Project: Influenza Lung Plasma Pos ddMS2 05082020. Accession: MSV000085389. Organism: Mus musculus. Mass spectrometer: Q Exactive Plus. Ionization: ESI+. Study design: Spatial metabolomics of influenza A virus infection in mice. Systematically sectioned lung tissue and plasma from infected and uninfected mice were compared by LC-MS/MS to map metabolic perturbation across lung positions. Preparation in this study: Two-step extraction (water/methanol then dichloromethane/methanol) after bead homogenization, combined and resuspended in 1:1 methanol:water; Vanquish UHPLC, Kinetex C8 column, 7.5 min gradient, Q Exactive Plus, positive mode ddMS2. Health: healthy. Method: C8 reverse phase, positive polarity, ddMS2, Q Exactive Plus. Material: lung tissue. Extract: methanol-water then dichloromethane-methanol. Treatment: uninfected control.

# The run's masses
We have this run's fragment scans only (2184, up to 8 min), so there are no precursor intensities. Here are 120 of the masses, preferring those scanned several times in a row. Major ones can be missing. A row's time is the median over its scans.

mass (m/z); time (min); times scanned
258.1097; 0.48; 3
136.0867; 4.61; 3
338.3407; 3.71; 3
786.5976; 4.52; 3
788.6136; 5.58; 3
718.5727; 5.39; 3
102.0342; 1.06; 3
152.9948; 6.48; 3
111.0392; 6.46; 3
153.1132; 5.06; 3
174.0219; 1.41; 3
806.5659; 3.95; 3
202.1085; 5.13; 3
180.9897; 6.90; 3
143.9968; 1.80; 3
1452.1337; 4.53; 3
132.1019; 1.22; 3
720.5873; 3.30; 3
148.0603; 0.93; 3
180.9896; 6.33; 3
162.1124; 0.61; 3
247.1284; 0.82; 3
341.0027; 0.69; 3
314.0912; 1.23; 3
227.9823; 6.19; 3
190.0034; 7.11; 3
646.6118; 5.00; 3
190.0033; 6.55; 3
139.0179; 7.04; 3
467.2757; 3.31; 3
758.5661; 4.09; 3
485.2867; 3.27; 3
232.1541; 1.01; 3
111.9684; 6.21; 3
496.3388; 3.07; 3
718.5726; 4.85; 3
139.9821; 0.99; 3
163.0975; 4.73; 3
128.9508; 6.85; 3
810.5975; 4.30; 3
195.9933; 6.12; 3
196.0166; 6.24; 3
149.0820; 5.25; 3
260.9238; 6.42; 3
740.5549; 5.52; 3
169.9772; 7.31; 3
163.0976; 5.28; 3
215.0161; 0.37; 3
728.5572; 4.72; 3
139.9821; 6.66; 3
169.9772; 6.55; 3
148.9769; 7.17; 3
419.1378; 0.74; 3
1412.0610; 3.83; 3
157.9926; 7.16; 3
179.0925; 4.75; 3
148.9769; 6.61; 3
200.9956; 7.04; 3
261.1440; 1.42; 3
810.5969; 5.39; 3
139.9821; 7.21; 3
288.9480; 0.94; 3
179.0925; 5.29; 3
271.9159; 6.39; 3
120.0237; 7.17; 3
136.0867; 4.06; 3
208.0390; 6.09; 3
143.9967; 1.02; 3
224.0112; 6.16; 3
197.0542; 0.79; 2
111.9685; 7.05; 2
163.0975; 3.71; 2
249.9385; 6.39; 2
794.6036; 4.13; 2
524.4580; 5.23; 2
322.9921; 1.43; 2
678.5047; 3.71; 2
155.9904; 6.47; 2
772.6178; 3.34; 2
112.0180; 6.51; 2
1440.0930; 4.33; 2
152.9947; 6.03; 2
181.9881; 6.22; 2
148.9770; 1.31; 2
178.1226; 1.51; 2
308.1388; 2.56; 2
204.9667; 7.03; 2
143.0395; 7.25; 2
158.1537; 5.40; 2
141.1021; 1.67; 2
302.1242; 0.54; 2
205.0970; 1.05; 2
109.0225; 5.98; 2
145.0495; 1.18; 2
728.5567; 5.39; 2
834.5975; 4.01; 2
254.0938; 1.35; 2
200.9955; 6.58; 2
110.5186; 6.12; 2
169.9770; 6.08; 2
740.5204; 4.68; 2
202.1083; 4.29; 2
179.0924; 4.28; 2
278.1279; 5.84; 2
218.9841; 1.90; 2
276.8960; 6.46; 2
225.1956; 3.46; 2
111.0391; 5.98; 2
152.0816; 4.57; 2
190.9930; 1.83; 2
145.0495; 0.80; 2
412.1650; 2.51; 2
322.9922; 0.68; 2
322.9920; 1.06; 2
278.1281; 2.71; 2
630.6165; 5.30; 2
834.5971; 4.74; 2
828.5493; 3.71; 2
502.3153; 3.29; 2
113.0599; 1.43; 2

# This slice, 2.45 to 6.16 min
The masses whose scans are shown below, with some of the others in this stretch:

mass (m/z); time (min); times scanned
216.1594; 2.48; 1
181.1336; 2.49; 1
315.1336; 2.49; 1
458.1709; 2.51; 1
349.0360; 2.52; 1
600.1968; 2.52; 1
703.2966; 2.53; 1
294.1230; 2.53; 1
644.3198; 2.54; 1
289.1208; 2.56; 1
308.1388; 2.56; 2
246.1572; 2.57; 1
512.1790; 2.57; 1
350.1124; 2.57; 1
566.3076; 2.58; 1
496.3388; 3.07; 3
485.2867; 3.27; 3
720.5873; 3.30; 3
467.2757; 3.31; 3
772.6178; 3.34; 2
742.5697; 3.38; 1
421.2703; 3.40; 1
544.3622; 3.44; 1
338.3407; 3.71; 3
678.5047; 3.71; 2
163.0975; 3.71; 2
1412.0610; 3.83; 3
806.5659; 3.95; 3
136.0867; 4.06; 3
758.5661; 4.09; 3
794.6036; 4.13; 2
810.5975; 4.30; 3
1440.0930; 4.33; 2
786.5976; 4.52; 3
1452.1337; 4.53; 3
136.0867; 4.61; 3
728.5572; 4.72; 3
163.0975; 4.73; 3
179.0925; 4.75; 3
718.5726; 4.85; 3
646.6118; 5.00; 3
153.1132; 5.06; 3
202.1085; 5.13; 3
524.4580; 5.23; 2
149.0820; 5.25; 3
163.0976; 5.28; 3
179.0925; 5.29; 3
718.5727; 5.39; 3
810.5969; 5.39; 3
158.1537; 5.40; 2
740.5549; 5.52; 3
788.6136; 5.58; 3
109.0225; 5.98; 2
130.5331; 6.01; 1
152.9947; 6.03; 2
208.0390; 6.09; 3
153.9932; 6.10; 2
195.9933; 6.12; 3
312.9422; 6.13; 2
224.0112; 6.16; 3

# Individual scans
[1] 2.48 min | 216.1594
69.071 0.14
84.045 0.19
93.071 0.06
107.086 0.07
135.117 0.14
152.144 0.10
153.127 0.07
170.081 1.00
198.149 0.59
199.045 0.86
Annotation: C11H22NO3+; most likely C11H21NO3 as [M+H]+. No structure assigned. Much of the strong signal is not assigned to this ion.

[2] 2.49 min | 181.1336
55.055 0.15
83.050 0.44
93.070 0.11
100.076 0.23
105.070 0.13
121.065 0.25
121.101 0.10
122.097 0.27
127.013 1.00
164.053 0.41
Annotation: C10H17N2O+; most likely C10H16N2O as [M+H]+. No structure assigned. Confidence 0.88.
Annotated peaks: 55.055: C4H7+ | 83.050: C5H7O+ (C5H10N2 lost) | 93.070: C7H9+ (C3H8N2O lost) | 100.076: C5H10NO+ (C5H7N lost) | 105.070: C8H9+ (C2H8N2O lost) | 121.065: C8H9O+ (C2H8N2 lost) | 121.101: C9H13+ (CH4N2O lost) | 122.097: C8H12N+ (C2H5NO lost)

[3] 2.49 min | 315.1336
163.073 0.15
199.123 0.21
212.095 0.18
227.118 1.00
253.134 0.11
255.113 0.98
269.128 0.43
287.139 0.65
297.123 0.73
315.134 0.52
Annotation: [M+H]+ of C17H18N2O4; a weak lead is C=CC1=C(C)C(=O)NC1=Cc1[nH]c(C=O)c(CCC(=O)O)c1C or something close to it. Confidence 0.52. Class: Tetrapyrroles and derivatives.
Ranked candidates for C17H18N2O4 [M+H]+: 41% C=CC1=C(C)C(=O)NC1=Cc1[nH]c(C=O)c(CCC(=O)O)c1C | 23% C=CC1=C(C)C(=Cc2[nH]c(C=O)c(CCC(=O)O)c2C)NC1=O | 36% something else
Annotated peaks: 163.073: C5H11N2O4+ | 199.123: C13H15N2+ | 212.095: C13H12N2O+• | 227.118: C14H15N2O+ (C3H4O3 lost) | 253.134: C16H17N2O+ (CH2O3 lost) | 255.113: C15H15N2O2+ (C2H4O2 lost) | 269.128: C16H17N2O2+ (CH2O2 lost) | 287.139: C16H19N2O3+ (CO lost) | 297.123: C17H17N2O3+ (H2O lost) | 315.134: precursor

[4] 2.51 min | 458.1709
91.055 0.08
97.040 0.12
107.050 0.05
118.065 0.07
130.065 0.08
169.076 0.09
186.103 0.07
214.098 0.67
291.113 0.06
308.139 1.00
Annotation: Ion formula probably C26H24N3O5+. Confidence 0.64.
Annotated peaks: 91.055: C7H7+ | 97.040: C4H5N2O+ | 107.050: C7H7O+ | 118.065: C8H8N+ | 130.065: C9H8N+ | 169.076: C11H9N2+ | 186.103: C11H12N3+ | 214.098: C12H12N3O+ | 291.113: C18H15N2O2+ | 308.139: C18H18N3O2+

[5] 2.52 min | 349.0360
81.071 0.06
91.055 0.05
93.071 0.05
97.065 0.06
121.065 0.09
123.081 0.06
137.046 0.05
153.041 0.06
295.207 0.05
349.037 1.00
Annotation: By mass alone: 97.065 C6H9O+, 93.071 C7H9+, 91.055 C7H7+, 81.071 C6H9+. Often a marker: 91.055 (benzyl or tropylium); isomers are possible. Formula candidates: C10H14N4O6PS+ 0.14. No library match.

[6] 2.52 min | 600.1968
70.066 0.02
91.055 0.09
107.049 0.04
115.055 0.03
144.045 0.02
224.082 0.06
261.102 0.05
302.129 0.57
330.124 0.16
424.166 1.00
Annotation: [M+H]+ of C32H29N3O9; a weak lead is O=C(O)C1OC(Oc2c(Cc3ccc(O)cc3)nc3c(Cc4ccccc4)nc(-c4ccc(O)cc4)cn23)C(O)C(O)C1O or something close to it. Confidence 0.51.
Ranked candidates for C32H29N3O9 [M+H]+: 39% O=C(O)C1OC(Oc2c(Cc3ccc(O)cc3)nc3c(Cc4ccccc4)nc(-c4ccc(O)cc4)cn23)C(O)C(O)C1O | 61% something else
Annotated peaks: 91.055: C7H7+ | 224.082: C13H10N3O+ | 261.102: C17H13N2O+ | 302.129: C19H16N3O+ | 330.124: C20H16N3O2+ | 424.166: C26H22N3O3+

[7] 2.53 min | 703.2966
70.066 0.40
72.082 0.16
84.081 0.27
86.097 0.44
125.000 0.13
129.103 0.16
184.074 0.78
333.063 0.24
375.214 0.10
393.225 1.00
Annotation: By mass alone: 86.097 C5H12N+, 84.081 C5H10N+, 72.082 C4H10N+, 70.066 C4H8N+. Often a marker: 84.081 (lysine or pipecolate immonium), 70.066 (proline immonium); isomers are possible. Formula: undetermined. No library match.

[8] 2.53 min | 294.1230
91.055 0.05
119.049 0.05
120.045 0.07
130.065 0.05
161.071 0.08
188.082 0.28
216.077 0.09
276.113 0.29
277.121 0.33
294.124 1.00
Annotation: Tentatively 4-(6-benzyl-4-hydroxy-5-iminopyrazin-2-yl)phenol, N=c1c(Cc2ccccc2)nc(-c2ccc(O)cc2)cn1O (C17H15N3O2, [M+H]+). Confidence 0.56.
Ranked candidates for C17H15N3O2 [M+H]+: 56% 4-(6-benzyl-4-hydroxy-5-iminopyrazin-2-yl)phenol, N=c1c(Cc2ccccc2)nc(-c2ccc(O)cc2)cn1O | 3% N=c1c(Cc2ccccc2)nc(-c2cccc(O)c2)cn1O (in silico) | 41% something else
Annotated peaks: 91.055: C7H7+ | 119.049: C8H7O+ | 120.045: C7H6NO+ | 130.065: C9H8N+ | 161.071: C9H9N2O+ | 188.082: C10H10N3O+ | 216.077: C11H10N3O2+ (C6H6 lost) | 276.113: C17H14N3O+ (H2O lost) | 277.121: C17H15N3O+• | 294.124: precursor

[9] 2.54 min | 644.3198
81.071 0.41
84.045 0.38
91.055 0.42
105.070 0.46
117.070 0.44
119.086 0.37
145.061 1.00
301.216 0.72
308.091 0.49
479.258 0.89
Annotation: [M+H]+ of C30H49N3O10S; a weak lead is CCCCCC=CCC(O)C(C=CC(O)CC=CCCCC(=O)O)SCC(NC(=O)CCC(N)C(=O)O)C(=O)NCC(=O)O or something close to it. Confidence 0.51. Class: Carboxylic acids and derivatives.
Ranked candidates for C30H49N3O10S [M+H]+: 42% CCCCCC=CCC(O)C(C=CC(O)CC=CCCCC(=O)O)SCC(NC(=O)CCC(N)C(=O)O)C(=O)NCC(=O)O | 4% hepoxilin A3-C (14R), CCCCCC(O)C(C=CC(O)CC=CCC=CCCCC(=O)O)SCC(NC(=O)CCC(N)C(=O)O)C(=O)NCC(=O)O | 4% S-(Prostaglanding A1)-glutathione, CCCCCC(O)C=CC1C(SCC(NC(=O)CCC(N)C(=O)O)C(=O)NCC(=O)O)CC(=O)C1CCCCCCC(=O)O | 4% 11,12-dihydro-(12R)-hydroxyleukotriene C4, CCCCCC=CCC(O)CC=CC=CC(SCC(NC(=O)CCC(N)C(=O)O)C(=O)NCC(=O)O)C(O)CCCC(=O)O | 46% something else
Annotated peaks: 81.071: C6H9+ | 84.045: C4H6NO+ | 91.055: C7H7+ | 105.070: C8H9+ | 117.070: C9H9+ | 119.086: C9H11+ | 145.061: C5H9N2O3+ | 301.216: C20H29O2+ | 308.091: C10H18N3O6S+

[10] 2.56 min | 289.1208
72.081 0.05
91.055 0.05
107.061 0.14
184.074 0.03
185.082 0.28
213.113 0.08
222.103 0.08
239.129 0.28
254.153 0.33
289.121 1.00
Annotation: By mass alone: 107.061 C6H7N2+, 91.055 C7H7+, 72.081 C4H10N+. Formula candidates: C15H18ClN4+ 0.30. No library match.

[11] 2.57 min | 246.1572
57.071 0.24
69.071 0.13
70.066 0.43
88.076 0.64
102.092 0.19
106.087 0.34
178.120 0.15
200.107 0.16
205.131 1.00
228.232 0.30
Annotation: By mass alone: 102.092 C5H12NO+, 88.076 C4H10NO+, 70.066 C4H8N+, 69.071 C5H9+, 57.071 C4H9+. Often a marker: 70.066 (proline immonium); isomers are possible. Formula: undetermined. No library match.

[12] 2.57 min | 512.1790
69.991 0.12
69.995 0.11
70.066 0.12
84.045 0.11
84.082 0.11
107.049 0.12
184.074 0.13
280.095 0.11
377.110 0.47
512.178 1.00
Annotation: By mass alone: 84.082 C5H10N+, 84.045 C4H6NO+, 70.066 C4H8N+. Often a marker: 84.082 (lysine or pipecolate immonium), 84.045 (glutamate or glutamine fragment), 70.066 (proline immonium); isomers are possible. Formula: undetermined. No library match.

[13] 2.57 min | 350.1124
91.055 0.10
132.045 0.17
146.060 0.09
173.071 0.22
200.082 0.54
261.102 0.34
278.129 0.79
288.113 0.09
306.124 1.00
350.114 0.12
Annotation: C19H16N3O4+; most likely C19H15N3O4 as [M+H]+. No structure assigned. Confidence 0.87.
Annotated peaks: 91.055: C7H7+ | 132.045: C8H6NO+ | 146.060: C9H8NO+ | 173.071: C10H9N2O+ | 200.082: C11H10N3O+ | 261.102: C17H13N2O+ (C2H3NO3 lost) | 278.129: C17H16N3O+ (C2O3 lost) | 288.113: C18H14N3O+ (CH2O3 lost) | 306.124: C18H16N3O2+ (CO2 lost) | 350.114: precursor

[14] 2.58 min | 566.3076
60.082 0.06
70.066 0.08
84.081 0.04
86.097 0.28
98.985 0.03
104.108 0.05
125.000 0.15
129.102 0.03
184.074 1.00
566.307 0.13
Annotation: By mass alone: 86.097 C5H12N+, 70.066 C4H8N+, 60.082 C3H10N+. Formula candidates: C31H45NNaO7+ 0.14. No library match.

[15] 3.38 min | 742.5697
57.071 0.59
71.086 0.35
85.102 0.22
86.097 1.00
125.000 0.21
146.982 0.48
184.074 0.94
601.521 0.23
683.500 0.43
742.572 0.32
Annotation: Ion formula probably C40H82NNaO7P+. Confidence 0.53.
Annotated peaks: 57.071: C4H9+ | 71.086: C5H11+ | 85.102: C6H13+ | 86.097: C5H12N+ | 146.982: C2H5NaO4P+ | 683.500: C37H73NaO7P+ (C3H9N lost) | 742.572: precursor

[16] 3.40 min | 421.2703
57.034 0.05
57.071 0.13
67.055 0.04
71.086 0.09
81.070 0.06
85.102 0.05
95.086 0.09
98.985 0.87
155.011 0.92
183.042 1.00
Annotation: Ion formula probably C21H42O6P+. Confidence 0.58.
Annotated peaks: 57.034: C3H5O+ | 57.071: C4H9+ | 67.055: C5H7+ | 71.086: C5H11+ | 81.070: C6H9+ | 85.102: C6H13+ | 95.086: C7H11+ | 98.985: H4O4P+ | 155.011: C3H8O5P+ | 183.042: C5H12O5P+

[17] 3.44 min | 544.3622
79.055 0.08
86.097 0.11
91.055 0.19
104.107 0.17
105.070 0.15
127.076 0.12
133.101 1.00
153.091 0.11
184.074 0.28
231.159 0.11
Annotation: Ion formula probably C32H50NO6+. A better scan would help confirm this. Confidence 0.73.
Annotated peaks: 79.055: C6H7+ | 91.055: C7H7+ | 105.070: C8H9+ | 127.076: C7H11O2+ | 133.101: C10H13+ | 153.091: C9H13O2+

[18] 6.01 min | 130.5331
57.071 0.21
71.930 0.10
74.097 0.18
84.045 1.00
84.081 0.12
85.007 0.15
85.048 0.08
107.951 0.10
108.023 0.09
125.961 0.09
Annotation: Reads as inorganic or metal-containing ion. A better scan would help confirm this. Confidence 0.78.

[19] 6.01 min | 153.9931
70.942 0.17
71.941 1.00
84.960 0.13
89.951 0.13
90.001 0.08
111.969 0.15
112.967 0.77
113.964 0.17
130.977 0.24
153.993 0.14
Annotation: Reads as inorganic or metal-containing ion. Confidence 0.80.

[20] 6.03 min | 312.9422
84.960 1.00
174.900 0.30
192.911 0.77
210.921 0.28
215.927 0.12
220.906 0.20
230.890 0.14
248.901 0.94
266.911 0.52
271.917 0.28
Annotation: Reads as inorganic or metal-containing ion. Confidence 0.80.

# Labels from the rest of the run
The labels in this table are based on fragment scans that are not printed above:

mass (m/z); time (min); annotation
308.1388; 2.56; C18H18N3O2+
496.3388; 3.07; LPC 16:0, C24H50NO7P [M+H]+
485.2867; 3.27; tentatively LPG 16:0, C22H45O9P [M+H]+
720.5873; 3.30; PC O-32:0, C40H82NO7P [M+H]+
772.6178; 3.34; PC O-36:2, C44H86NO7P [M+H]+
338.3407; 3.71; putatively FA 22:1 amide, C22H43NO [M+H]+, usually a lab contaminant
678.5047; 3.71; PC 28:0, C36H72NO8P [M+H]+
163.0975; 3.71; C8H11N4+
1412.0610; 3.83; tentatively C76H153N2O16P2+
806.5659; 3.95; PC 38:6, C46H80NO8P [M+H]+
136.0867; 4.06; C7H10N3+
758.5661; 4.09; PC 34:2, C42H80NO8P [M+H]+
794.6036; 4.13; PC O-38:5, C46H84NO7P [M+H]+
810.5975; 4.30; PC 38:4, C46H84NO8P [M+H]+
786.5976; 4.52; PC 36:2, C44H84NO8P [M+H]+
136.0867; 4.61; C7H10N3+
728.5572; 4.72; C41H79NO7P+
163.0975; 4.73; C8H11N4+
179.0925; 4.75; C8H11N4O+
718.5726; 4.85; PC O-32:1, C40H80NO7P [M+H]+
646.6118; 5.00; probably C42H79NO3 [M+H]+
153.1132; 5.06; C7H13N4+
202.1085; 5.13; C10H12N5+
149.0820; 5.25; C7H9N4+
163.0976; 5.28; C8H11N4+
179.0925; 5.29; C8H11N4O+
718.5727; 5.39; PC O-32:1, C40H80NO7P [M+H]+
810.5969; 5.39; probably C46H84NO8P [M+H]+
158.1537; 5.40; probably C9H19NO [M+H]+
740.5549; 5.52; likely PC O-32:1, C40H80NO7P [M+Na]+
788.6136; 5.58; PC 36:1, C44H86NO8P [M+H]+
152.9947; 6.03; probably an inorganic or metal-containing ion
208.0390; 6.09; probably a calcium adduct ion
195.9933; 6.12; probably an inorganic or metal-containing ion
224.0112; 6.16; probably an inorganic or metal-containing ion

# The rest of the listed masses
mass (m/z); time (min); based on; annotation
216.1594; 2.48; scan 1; probably C11H21NO3 [M+H]+ (the spectrum may be mixed)
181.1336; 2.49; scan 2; probably C10H16N2O [M+H]+
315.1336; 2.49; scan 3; tentatively C=CC1=C(C)C(=O)NC1=Cc1[nH]c(C=O)c(CCC(=O)O)c1C or an isomer, C17H18N2O4 [M+H]+
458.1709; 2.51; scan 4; tentatively C26H24N3O5+
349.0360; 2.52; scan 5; unassigned
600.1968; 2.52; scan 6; tentatively O=C(O)C1OC(Oc2c(Cc3ccc(O)cc3)nc3c(Cc4ccccc4)nc(-c4ccc(O)cc4)cn23)C(O)C(O)C1O or an isomer, C32H29N3O9 [M+H]+
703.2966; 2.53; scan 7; unassigned
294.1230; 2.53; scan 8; tentatively 4-(6-benzyl-4-hydroxy-5-iminopyrazin-2-yl)phenol, C17H15N3O2 [M+H]+
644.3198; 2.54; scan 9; tentatively CCCCCC=CCC(O)C(C=CC(O)CC=CCCCC(=O)O)SCC(NC(=O)CCC(N)C(=O)O)C(=O)NCC(=O)O or an isomer, C30H49N3O10S [M+H]+
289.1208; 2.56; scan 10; unassigned
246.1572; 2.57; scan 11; unassigned
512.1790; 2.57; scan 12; unassigned
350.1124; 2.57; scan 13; probably C19H15N3O4 [M+H]+
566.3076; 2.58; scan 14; unassigned
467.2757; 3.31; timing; probably [M+H-H2O]+ of the molecule that gives 485.2867 (tentatively LPG 16:0)
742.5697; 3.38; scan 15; tentatively C40H82NNaO7P+
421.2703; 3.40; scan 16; tentatively C21H42O6P+
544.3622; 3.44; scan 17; tentatively C32H50NO6+
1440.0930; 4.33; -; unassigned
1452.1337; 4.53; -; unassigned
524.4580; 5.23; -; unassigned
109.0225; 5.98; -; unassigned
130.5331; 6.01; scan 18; probably an inorganic or metal-containing ion
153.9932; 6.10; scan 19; probably an inorganic or metal-containing ion
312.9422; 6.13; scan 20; probably an inorganic or metal-containing ion

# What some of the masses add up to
- At 3.27 min, 2 masses probably come from one molecule, tentatively LPG 16:0 (C22H45O9P): 485.2867 [M+H]+ and 467.2757 [M+H-H2O]+.